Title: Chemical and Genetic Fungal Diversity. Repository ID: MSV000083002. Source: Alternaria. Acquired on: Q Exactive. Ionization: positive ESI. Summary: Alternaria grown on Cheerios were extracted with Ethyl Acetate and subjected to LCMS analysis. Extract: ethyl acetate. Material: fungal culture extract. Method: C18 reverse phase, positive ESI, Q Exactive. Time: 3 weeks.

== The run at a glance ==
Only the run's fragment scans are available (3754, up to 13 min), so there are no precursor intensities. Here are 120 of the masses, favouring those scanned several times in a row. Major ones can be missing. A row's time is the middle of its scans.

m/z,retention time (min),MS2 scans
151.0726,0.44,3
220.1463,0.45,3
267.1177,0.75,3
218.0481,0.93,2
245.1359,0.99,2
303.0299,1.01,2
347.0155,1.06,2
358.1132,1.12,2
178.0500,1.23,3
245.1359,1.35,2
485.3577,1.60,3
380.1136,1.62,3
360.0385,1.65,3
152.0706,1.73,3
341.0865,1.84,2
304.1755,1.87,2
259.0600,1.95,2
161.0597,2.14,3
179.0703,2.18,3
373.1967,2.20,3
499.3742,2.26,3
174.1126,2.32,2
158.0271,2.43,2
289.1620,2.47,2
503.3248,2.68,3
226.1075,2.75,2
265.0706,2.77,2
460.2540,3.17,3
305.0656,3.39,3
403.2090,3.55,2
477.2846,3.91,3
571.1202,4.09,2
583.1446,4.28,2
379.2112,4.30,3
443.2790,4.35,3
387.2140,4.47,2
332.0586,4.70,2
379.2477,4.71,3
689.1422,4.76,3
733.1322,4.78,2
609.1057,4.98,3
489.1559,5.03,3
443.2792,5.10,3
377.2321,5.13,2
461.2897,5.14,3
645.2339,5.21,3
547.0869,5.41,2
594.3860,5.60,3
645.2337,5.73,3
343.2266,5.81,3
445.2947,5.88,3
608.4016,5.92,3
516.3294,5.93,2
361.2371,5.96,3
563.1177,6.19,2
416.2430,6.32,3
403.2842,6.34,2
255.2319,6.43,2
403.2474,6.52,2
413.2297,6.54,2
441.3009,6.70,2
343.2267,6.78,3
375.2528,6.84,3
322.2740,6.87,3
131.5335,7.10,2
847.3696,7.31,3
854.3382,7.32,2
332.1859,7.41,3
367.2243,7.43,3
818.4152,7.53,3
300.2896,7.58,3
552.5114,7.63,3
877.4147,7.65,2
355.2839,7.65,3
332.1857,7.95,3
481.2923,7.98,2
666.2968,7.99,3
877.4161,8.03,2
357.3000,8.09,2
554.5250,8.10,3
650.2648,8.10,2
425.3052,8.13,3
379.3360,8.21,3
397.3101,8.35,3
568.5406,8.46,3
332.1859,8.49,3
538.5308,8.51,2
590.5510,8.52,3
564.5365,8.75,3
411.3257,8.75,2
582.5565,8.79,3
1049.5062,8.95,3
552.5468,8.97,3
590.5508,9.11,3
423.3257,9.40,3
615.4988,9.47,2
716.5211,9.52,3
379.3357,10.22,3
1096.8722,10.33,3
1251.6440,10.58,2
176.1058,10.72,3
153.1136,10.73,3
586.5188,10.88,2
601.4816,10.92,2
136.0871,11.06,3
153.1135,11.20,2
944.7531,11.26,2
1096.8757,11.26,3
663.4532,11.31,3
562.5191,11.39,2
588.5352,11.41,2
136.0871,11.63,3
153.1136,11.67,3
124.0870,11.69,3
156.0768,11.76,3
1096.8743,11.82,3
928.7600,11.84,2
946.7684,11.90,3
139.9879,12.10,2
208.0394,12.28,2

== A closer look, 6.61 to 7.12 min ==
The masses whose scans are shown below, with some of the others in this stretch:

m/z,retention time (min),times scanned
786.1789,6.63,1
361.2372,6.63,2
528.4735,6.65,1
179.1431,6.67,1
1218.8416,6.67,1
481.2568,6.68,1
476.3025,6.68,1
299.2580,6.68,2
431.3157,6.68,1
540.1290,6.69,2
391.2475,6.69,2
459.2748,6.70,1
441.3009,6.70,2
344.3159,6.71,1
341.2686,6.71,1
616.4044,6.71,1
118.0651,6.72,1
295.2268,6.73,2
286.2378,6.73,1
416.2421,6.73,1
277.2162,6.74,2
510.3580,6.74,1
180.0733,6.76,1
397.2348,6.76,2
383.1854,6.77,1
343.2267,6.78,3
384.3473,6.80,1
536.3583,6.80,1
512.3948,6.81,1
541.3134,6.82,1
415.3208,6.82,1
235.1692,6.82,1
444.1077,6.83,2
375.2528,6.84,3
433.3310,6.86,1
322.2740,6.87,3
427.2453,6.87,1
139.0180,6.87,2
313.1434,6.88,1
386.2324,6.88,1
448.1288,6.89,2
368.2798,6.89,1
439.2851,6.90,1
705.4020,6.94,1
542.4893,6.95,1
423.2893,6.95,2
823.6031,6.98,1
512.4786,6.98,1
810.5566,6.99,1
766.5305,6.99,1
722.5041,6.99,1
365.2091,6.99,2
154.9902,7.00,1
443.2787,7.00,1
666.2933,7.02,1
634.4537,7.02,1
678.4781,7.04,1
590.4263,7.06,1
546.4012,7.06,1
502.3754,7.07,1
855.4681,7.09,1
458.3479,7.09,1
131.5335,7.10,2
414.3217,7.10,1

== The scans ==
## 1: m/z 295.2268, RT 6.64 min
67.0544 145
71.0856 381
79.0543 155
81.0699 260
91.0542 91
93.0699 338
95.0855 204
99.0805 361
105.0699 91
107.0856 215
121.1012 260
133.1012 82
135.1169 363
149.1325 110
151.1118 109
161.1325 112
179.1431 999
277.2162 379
Lipid FA 18:3;O (C18H30O3, [M+H]+), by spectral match. The places of the oxygens and of any double bond are not determined. Class: fatty acid.
Fragment ions: 67.0544: C5H7+ | 71.0856: C5H11+ | 79.0543: C6H7+ | 81.0699: C6H9+ | 91.0542: C7H7+ | 93.0699: C7H9+ | 95.0855: C7H11+ | 99.0805: C6H11O+ | 105.0699: C8H9+ | 107.0856: C8H11+ | 121.1012: C9H13+ | 133.1012: C10H13+ | 135.1169: C10H15+ | 149.1325: C11H17+ | 151.1118: C10H15O+ | 161.1325: C12H17+ | 179.1431: C12H19O+ | 277.2162: C18H29O2+ (loss of H2O)

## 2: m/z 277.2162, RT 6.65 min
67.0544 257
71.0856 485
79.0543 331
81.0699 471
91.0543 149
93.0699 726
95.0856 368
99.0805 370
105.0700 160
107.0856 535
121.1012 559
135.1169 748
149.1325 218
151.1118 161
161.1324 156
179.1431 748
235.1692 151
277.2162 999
Comes out with scan 1, and the two masses fit one molecule, C18H30O3, as [M+H]+ there and [M+H-H2O]+ here. The ion is then C18H29O2+.
Fragment ions: 67.0544: C5H7+ | 71.0856: C5H11+ | 79.0543: C6H7+ | 81.0699: C6H9+ | 91.0543: C7H7+ | 93.0699: C7H9+ | 95.0856: C7H11+ | 99.0805: C6H11O+ | 105.0700: C8H9+ | 107.0856: C8H11+ | 121.1012: C9H13+ | 135.1169: C10H15+ | 149.1325: C11H17+ | 151.1118: C10H15O+ | 161.1324: C12H17+ | 179.1431: C12H19O+ (loss of C6H10O) | 235.1692: C15H23O2+ (loss of C3H6) | 277.2162: precursor

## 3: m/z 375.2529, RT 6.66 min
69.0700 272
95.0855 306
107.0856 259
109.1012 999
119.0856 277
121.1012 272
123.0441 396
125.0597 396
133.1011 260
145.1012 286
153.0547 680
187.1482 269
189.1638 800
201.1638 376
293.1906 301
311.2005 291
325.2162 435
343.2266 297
Ion formula C23H35O4+; adduct and structure open. (p = 0.99). Likely class: Prenol lipids.
Fragment ions: 69.0700: C5H9+ | 95.0855: C7H11+ | 107.0856: C8H11+ | 109.1012: C8H13+ | 119.0856: C9H11+ | 121.1012: C9H13+ | 123.0441: C7H7O2+ | 125.0597: C7H9O2+ | 133.1011: C10H13+ | 145.1012: C11H13+ | 153.0547: C8H9O3+ | 187.1482: C14H19+ | 189.1638: C14H21+ | 201.1638: C15H21+ | 293.1906: C21H25O+ | 311.2005: C21H27O2+ | 325.2162: C22H29O2+ | 343.2266: C22H31O3+ (loss of CH4O)

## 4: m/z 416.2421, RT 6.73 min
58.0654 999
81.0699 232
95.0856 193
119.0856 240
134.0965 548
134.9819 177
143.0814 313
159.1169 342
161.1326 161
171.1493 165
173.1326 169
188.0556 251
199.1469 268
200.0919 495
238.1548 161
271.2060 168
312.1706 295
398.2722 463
Best ion formula, uncertain: C24H34NO5+. A better scan would help confirm this. (p = 0.84).
Fragment ions: 58.0654: C3H8N+ | 81.0699: C6H9+ | 95.0856: C7H11+ | 119.0856: C9H11+ | 134.0965: C9H12N+ | 159.1169: C12H15+ | 161.1326: C12H17+ | 173.1326: C13H17+ | 188.0556: C7H10NO5+ | 200.0919: C9H14NO4+ | 271.2060: C19H27O+

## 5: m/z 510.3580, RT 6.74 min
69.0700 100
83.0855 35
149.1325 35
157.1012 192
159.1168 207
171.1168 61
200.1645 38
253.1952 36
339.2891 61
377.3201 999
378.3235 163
Best ion formula, uncertain: C32H48NO4+. (p = 0.88).
Fragment ions: 69.0700: C5H9+ | 157.1012: C12H13+ | 159.1168: C12H15+ | 171.1168: C13H15+ | 339.2891: C21H39O3+ | 377.3201: C28H41+

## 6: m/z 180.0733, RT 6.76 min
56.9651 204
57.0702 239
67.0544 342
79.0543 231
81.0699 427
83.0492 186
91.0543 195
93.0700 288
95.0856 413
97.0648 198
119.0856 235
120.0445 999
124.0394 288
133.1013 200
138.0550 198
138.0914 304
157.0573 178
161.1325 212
Small ions: 119.0856 C9H11+, 83.0492 C5H7O+, 57.0702 C4H9+.

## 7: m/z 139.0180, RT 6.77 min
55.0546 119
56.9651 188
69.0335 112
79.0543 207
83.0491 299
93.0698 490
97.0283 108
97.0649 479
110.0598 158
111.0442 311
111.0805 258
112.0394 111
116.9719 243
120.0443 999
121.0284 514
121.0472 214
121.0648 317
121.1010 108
Probably not a sample metabolite as such: calcium adduct ion, CaC4H7N2O+. A better scan would help confirm this. (p = 0.77)

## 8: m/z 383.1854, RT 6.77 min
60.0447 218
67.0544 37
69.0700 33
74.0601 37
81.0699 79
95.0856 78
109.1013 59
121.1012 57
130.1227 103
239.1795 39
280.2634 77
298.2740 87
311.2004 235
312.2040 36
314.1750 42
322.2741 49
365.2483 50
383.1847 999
Best ion formula, uncertain: C23H27O5+. (p = 0.63).
Fragment ions: 67.0544: C5H7+ | 69.0700: C5H9+ | 81.0699: C6H9+ | 95.0856: C7H11+ | 109.1013: C8H13+ | 121.1012: C9H13+ | 239.1795: C18H23+ | 311.2004: C21H27O2+ (loss of C2O3) | 383.1847: precursor

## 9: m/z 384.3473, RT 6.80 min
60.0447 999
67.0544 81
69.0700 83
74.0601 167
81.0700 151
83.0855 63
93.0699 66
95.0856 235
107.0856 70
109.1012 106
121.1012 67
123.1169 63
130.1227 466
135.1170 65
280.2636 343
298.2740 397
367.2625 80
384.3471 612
A weak lead: Cer 23:1;O2, C23H45NO3, [M+H]+. (p = 0.53).
Fragment ions: 60.0447: C2H6NO+ | 67.0544: C5H7+ | 69.0700: C5H9+ | 74.0601: C3H8NO+ | 81.0700: C6H9+ | 83.0855: C6H11+ | 93.0699: C7H9+ | 95.0856: C7H11+ | 107.0856: C8H11+ | 109.1012: C8H13+ | 121.1012: C9H13+ | 123.1169: C9H15+ | 130.1227: C7H16NO+ | 135.1170: C10H15+ | 280.2636: C18H34NO+ | 298.2740: C18H36NO2+ (loss of C5H10O) | 384.3471: precursor

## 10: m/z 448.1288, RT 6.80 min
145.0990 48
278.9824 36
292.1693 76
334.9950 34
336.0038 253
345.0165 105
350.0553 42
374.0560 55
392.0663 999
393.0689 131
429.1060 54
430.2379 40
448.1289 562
Likely metal adduct ion. (p = 0.50)

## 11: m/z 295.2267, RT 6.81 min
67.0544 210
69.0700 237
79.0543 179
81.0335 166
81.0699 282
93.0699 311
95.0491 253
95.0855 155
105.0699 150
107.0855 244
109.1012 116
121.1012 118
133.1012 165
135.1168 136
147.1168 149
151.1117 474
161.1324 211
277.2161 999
A weak lead: FA 18:3;O, C18H30O3, [M+H]+. (p = 0.56).
Fragment ions: 67.0544: C5H7+ | 69.0700: C5H9+ | 79.0543: C6H7+ | 81.0335: C5H5O+ | 81.0699: C6H9+ | 93.0699: C7H9+ | 95.0491: C6H7O+ | 95.0855: C7H11+ | 105.0699: C8H9+ | 107.0855: C8H11+ | 109.1012: C8H13+ | 121.1012: C9H13+ | 133.1012: C10H13+ | 135.1168: C10H15+ | 147.1168: C11H15+ | 151.1117: C10H15O+ | 161.1324: C12H17+ | 277.2161: C18H29O2+ (loss of H2O)

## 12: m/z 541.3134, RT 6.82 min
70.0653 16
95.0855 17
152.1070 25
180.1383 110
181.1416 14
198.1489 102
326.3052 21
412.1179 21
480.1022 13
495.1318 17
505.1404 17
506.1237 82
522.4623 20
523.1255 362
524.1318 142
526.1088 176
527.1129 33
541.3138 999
Ion formula C30H46NaO7+; adduct and structure open. A better scan would help confirm this.

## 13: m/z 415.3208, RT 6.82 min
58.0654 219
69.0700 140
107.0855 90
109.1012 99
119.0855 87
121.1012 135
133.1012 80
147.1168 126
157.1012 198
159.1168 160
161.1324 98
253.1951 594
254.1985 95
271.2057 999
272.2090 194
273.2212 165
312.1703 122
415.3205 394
Tentatively diosgenin, CC1CCC2(OC1)OC1CC3C4CC=C5CC(O)CCC5(C)C4CCC3(C)C1C2C (C27H42O3, [M+H]+). (p = 0.52).
Fragment ions: 69.0700: C5H9+ | 107.0855: C8H11+ | 109.1012: C8H13+ | 119.0855: C9H11+ | 121.1012: C9H13+ | 133.1012: C10H13+ | 147.1168: C11H15+ | 157.1012: C12H13+ | 159.1168: C12H15+ | 161.1324: C12H17+ | 253.1951: C19H25+ | 271.2057: C19H27O+ | 273.2212: C19H29O+ | 415.3205: precursor
Ranked candidates for C27H42O3 [M+H]+: diosgenin, CC1CCC2(OC1)OC1CC3C4CC=C5CC(O)CCC5(C)C4CCC3(C)C1C2C (0.52) | CC1CCC2(OC1)OC1CC3C4CC(O)C5CC=CCC5(C)C4CCC3(C)C1C2C (0.05) | Pseudodiosgenin, CC1=C(CCC(C)CO)OC2CC3C4CC=C5CC(O)CCC5(C)C4CCC3(C)C12 (0.04) | something else (0.39)

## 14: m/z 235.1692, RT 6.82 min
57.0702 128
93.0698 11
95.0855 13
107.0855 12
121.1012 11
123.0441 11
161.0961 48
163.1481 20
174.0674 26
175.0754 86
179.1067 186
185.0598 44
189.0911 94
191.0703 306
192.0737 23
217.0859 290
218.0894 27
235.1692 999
Likely formula C15H22O2 ([M+H]+, ion C15H23O2+).

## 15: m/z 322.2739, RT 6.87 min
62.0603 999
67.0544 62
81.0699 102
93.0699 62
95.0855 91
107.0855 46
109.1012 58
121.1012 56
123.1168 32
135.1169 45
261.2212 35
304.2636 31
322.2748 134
A weak lead: NAE 18:3, C20H35NO2, [M+H]+. (p = 0.98).
Fragment ions: 62.0603: C2H8NO+ | 67.0544: C5H7+ | 81.0699: C6H9+ | 93.0699: C7H9+ | 95.0855: C7H11+ | 107.0855: C8H11+ | 109.1012: C8H13+ | 121.1012: C9H13+ | 135.1169: C10H15+ | 322.2748: precursor

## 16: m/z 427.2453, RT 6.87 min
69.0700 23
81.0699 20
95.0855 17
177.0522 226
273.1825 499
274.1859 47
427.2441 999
Likely formula C24H36O5 ([M+Na]+, ion C24H36NaO5+). (p = 0.89).
Fragment ions: 69.0700: C5H9+ | 177.0522: C8H10NaO3+ | 273.1825: C16H26NaO2+ | 427.2441: precursor

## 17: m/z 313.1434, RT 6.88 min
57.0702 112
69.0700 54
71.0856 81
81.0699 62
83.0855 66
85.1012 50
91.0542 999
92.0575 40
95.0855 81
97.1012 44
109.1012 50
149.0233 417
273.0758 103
[M+H]+ of C19H20O4; probably Benzyl butyl phthalate, CCCCOC(=O)c1ccccc1C(=O)OCc1ccccc1 or a near isomer. (p = 0.90). Likely class: Benzene and substituted derivatives.
Fragment ions: 57.0702: C4H9+ | 69.0700: C5H9+ | 71.0856: C5H11+ | 81.0699: C6H9+ | 83.0855: C6H11+ | 85.1012: C6H13+ | 91.0542: C7H7+ | 95.0855: C7H11+ | 97.1012: C7H13+ | 109.1012: C8H13+ | 149.0233: C8H5O3+

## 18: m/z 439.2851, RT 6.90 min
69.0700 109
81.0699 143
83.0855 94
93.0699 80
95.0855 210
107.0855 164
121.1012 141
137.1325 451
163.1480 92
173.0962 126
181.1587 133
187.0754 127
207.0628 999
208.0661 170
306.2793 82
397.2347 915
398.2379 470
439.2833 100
Best ion formula, uncertain: C28H39O4+. A better scan would help confirm this.

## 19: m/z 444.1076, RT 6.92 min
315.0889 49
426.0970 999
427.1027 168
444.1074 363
Likely formula C25H17NO7 ([M+H]+, ion C25H18NO7+). (p = 0.74).
Fragment ions: 426.0970: C25H16NO6+ (loss of H2O) | 444.1074: precursor
Ranked candidates for C25H17NO7 [M+H]+: COc1ccc2c3c(n(-c4ccc(O)c(C(=O)O)c4)c(=O)c2c1OC)-c1ccccc1C3=O (0.35) | something else (0.65)

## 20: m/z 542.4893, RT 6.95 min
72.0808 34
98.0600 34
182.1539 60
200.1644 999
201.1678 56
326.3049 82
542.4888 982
Best ion formula, uncertain: C31H64N3O4+. (p = 0.58).
Fragment ions: 182.1539: C11H20NO+ | 200.1644: C11H22NO2+ | 326.3049: C20H40NO2+ | 542.4888: precursor

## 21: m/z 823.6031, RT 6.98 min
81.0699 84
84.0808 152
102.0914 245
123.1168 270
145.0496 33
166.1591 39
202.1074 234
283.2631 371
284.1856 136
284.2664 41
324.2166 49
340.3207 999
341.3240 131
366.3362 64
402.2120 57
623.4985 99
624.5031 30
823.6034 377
Small ions: 123.1168 C9H15+, 102.0914 C5H12NO+, 84.0808 C5H10N+, 81.0699 C6H9+. Possible markers: 84.0808 (lysine or pipecolate immonium).

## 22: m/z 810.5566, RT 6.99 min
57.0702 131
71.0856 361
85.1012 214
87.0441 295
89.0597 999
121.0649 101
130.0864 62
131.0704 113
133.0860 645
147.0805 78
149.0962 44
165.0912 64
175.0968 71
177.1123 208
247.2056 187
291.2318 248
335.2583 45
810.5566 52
[M+NH4]+ of C41H76O14; a weak lead is CCCCCCCCCc1ccc(OCCOCCOCCOCCOCCOCCOCCOCCOCCOCCOCCOCCOCCO)cc1 or something close to it. (p = 0.52).
Fragment ions: 57.0702: C4H9+ | 71.0856: C5H11+ | 85.1012: C6H13+ | 87.0441: C4H7O2+ | 89.0597: C4H9O2+ | 121.0649: C8H9O+ | 131.0704: C6H11O3+ | 133.0860: C6H13O3+ | 147.0805: C10H11O+ | 149.0962: C10H13O+ | 165.0912: C10H13O2+ | 175.0968: C8H15O4+ | 177.1123: C8H17O4+ | 247.2056: C17H27O+ | 291.2318: C19H31O2+ | 335.2583: C21H35O3+ | 810.5566: precursor
Ranked candidates for C41H76O14 [M+NH4]+: CCCCCCCCCc1ccc(OCCOCCOCCOCCOCCOCCOCCOCCOCCOCCOCCOCCOCCO)cc1 (0.23) | CCCCCCC(C)(C)c1ccc(OCCOCCOCCOCCOCCOCCOCCOCCOCCOCCOCCOCCOCCO)cc1 (0.05) | CCC(C)CCC(CC)c1ccc(OCCOCCOCCOCCOCCOCCOCCOCCOCCOCCOCCOCCOCCO)cc1 (0.05) | CCCCCC(C)(CC)c1ccc(OCCOCCOCCOCCOCCOCCOCCOCCOCCOCCOCCOCCOCCO)cc1 (0.03) | something else (0.64)

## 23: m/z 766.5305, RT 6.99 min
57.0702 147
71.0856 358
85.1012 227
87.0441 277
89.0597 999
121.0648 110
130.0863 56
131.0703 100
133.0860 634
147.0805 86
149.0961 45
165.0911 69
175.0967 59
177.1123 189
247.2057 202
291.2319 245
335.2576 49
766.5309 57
[M+NH4]+ of C39H72O13; a weak lead is CCCCCCCCCc1ccc(OCCOCCOCCOCCOCCOCCOCCOCCOCCOCCOCCOCCO)cc1 or something close to it. (p = 0.52).
Fragment ions: 57.0702: C4H9+ | 71.0856: C5H11+ | 85.1012: C6H13+ | 87.0441: C4H7O2+ | 89.0597: C4H9O2+ | 121.0648: C8H9O+ | 131.0703: C6H11O3+ | 133.0860: C6H13O3+ | 147.0805: C10H11O+ | 149.0961: C10H13O+ | 165.0911: C10H13O2+ | 175.0967: C8H15O4+ | 177.1123: C8H17O4+ | 247.2057: C17H27O+ | 291.2319: C19H31O2+ | 335.2576: C21H35O3+ | 766.5309: precursor
Ranked candidates for C39H72O13 [M+NH4]+: CCCCCCCCCc1ccc(OCCOCCOCCOCCOCCOCCOCCOCCOCCOCCOCCOCCO)cc1 (0.33) | CCCCCCC(C)(C)c1ccc(OCCOCCOCCOCCOCCOCCOCCOCCOCCOCCOCCOCCO)cc1 (0.04) | something else (0.63)

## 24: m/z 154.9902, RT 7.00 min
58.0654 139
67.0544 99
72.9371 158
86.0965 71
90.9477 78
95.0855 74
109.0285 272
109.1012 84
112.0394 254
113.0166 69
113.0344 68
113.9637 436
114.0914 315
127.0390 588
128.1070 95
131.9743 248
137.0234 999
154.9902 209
Probably not a sample metabolite as such: iron adduct ion, FeC4H7N2O+. A better scan would help confirm this. (p = 0.91)

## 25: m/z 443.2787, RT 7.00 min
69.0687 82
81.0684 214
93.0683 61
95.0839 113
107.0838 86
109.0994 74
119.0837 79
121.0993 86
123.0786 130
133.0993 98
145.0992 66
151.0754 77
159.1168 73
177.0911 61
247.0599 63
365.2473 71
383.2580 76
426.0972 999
Ion formula C27H39O5+; adduct and structure open. A better scan would help confirm this. Much of the strong signal is not assigned to this ion.

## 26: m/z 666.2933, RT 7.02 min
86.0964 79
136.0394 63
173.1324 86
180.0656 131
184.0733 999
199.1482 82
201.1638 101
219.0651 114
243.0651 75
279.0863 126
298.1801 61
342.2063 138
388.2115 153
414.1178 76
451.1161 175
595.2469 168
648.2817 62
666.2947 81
Small ions: 173.1324 C13H17+, 86.0964 C5H12N+. Tentative formulas, best first: C40H41N3NaO5+, score 0.16.

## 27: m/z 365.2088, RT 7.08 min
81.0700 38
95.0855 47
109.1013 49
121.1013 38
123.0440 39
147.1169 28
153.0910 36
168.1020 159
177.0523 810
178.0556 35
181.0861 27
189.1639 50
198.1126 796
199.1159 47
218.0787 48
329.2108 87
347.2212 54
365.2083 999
Likely formula C22H30O3 ([M+Na]+, ion C22H30NaO3+).

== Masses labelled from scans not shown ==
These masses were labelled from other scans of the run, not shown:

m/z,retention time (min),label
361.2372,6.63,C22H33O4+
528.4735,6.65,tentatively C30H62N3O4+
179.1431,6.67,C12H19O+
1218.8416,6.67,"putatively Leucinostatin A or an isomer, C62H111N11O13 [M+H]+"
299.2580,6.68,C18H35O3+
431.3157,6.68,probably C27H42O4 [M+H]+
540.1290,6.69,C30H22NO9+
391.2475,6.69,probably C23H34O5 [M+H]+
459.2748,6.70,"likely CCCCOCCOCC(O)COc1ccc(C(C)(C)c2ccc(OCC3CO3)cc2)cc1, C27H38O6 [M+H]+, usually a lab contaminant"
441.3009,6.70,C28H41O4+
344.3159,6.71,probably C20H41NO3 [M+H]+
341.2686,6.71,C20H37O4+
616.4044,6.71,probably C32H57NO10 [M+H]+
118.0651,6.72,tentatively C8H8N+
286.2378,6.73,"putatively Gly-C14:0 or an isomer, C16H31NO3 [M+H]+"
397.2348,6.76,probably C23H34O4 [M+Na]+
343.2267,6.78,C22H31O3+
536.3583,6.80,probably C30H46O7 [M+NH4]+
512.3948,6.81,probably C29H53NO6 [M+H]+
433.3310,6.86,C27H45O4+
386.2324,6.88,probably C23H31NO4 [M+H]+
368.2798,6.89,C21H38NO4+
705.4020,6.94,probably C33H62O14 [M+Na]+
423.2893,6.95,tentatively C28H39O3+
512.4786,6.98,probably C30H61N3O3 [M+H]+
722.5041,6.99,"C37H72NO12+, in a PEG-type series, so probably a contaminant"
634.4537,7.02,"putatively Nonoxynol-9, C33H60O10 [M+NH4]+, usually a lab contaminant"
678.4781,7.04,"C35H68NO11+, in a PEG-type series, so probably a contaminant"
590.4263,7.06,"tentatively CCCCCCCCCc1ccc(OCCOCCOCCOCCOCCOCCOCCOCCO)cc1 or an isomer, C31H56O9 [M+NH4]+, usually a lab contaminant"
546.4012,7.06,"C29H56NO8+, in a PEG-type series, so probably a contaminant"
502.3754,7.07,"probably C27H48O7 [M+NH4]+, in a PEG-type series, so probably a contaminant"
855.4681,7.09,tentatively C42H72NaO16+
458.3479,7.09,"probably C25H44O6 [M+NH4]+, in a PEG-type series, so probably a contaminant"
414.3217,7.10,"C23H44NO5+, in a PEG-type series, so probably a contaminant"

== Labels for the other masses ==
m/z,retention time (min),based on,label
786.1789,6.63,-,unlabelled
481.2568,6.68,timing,"probably [M+Na]+ of the molecule that gives 459.2748 (C27H38O6), usually a lab contaminant"
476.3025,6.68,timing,"probably [M+NH4]+ of the molecule that gives 459.2748 (C27H38O6), usually a lab contaminant"
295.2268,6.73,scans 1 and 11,"putatively FA 18:3;O, C18H30O3 [M+H]+"
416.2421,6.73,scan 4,tentatively C24H34NO5+
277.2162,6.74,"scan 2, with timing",probably [M+H-H2O]+ of the molecule that gives 295.2268 (putatively FA 18:3;O)
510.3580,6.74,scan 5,tentatively C32H48NO4+
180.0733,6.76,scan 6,unlabelled
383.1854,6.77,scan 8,tentatively C23H27O5+
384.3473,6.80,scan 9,"tentatively Cer 23:1;O2, C23H45NO3 [M+H]+"
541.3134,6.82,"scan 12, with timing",probably [M+Na]+ of the molecule that gives 536.3583 (C30H46O7)
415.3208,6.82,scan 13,"tentatively diosgenin, C27H42O3 [M+H]+"
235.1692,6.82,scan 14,probably C15H22O2 [M+H]+
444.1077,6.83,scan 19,probably C25H17NO7 [M+H]+
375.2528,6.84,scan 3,C23H35O4+
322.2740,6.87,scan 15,"tentatively NAE 18:3, C20H35NO2 [M+H]+"
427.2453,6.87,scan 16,probably C24H36O5 [M+Na]+
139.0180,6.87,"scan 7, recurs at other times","probably a calcium adduct ion (perhaps background, or a peak's tail)"
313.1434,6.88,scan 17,"likely Benzyl butyl phthalate or an isomer, C19H20O4 [M+H]+, usually a lab contaminant"
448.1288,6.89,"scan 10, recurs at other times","probably a metal adduct ion (perhaps background, or a peak's tail)"
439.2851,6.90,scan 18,tentatively C28H39O4+
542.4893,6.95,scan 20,tentatively C31H64N3O4+
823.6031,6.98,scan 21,unlabelled
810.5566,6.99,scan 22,"tentatively CCCCCCCCCc1ccc(OCCOCCOCCOCCOCCOCCOCCOCCOCCOCCOCCOCCOCCO)cc1 or an isomer, C41H76O14 [M+NH4]+, usually a lab contaminant"
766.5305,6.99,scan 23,"tentatively CCCCCCCCCc1ccc(OCCOCCOCCOCCOCCOCCOCCOCCOCCOCCOCCOCCO)cc1 or an isomer, C39H72O13 [M+NH4]+, usually a lab contaminant"
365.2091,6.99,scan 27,probably C22H30O3 [M+Na]+
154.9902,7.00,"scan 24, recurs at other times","probably an iron adduct ion (perhaps background, or a peak's tail)"
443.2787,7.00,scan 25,probably C27H39O5+ (the spectrum may be mixed)
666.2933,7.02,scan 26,unlabelled
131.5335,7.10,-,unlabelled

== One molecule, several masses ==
- At 6.70 min, 3 masses probably come from one molecule, likely CCCCOCCOCC(O)COc1ccc(C(C)(C)c2ccc(OCC3CO3)cc2)cc1 (C27H38O6), usually a lab contaminant: 459.2748 [M+H]+, 481.2568 [M+Na]+ and 476.3025 [M+NH4]+.
- At 6.73 min, 2 masses probably come from one molecule, putatively FA 18:3;O (C18H30O3): 295.2268 [M+H]+ and 277.2162 [M+H-H2O]+.
- At 6.80 min, 2 masses probably come from one molecule, C30H46O7: 536.3583 [M+NH4]+ and 541.3134 [M+Na]+.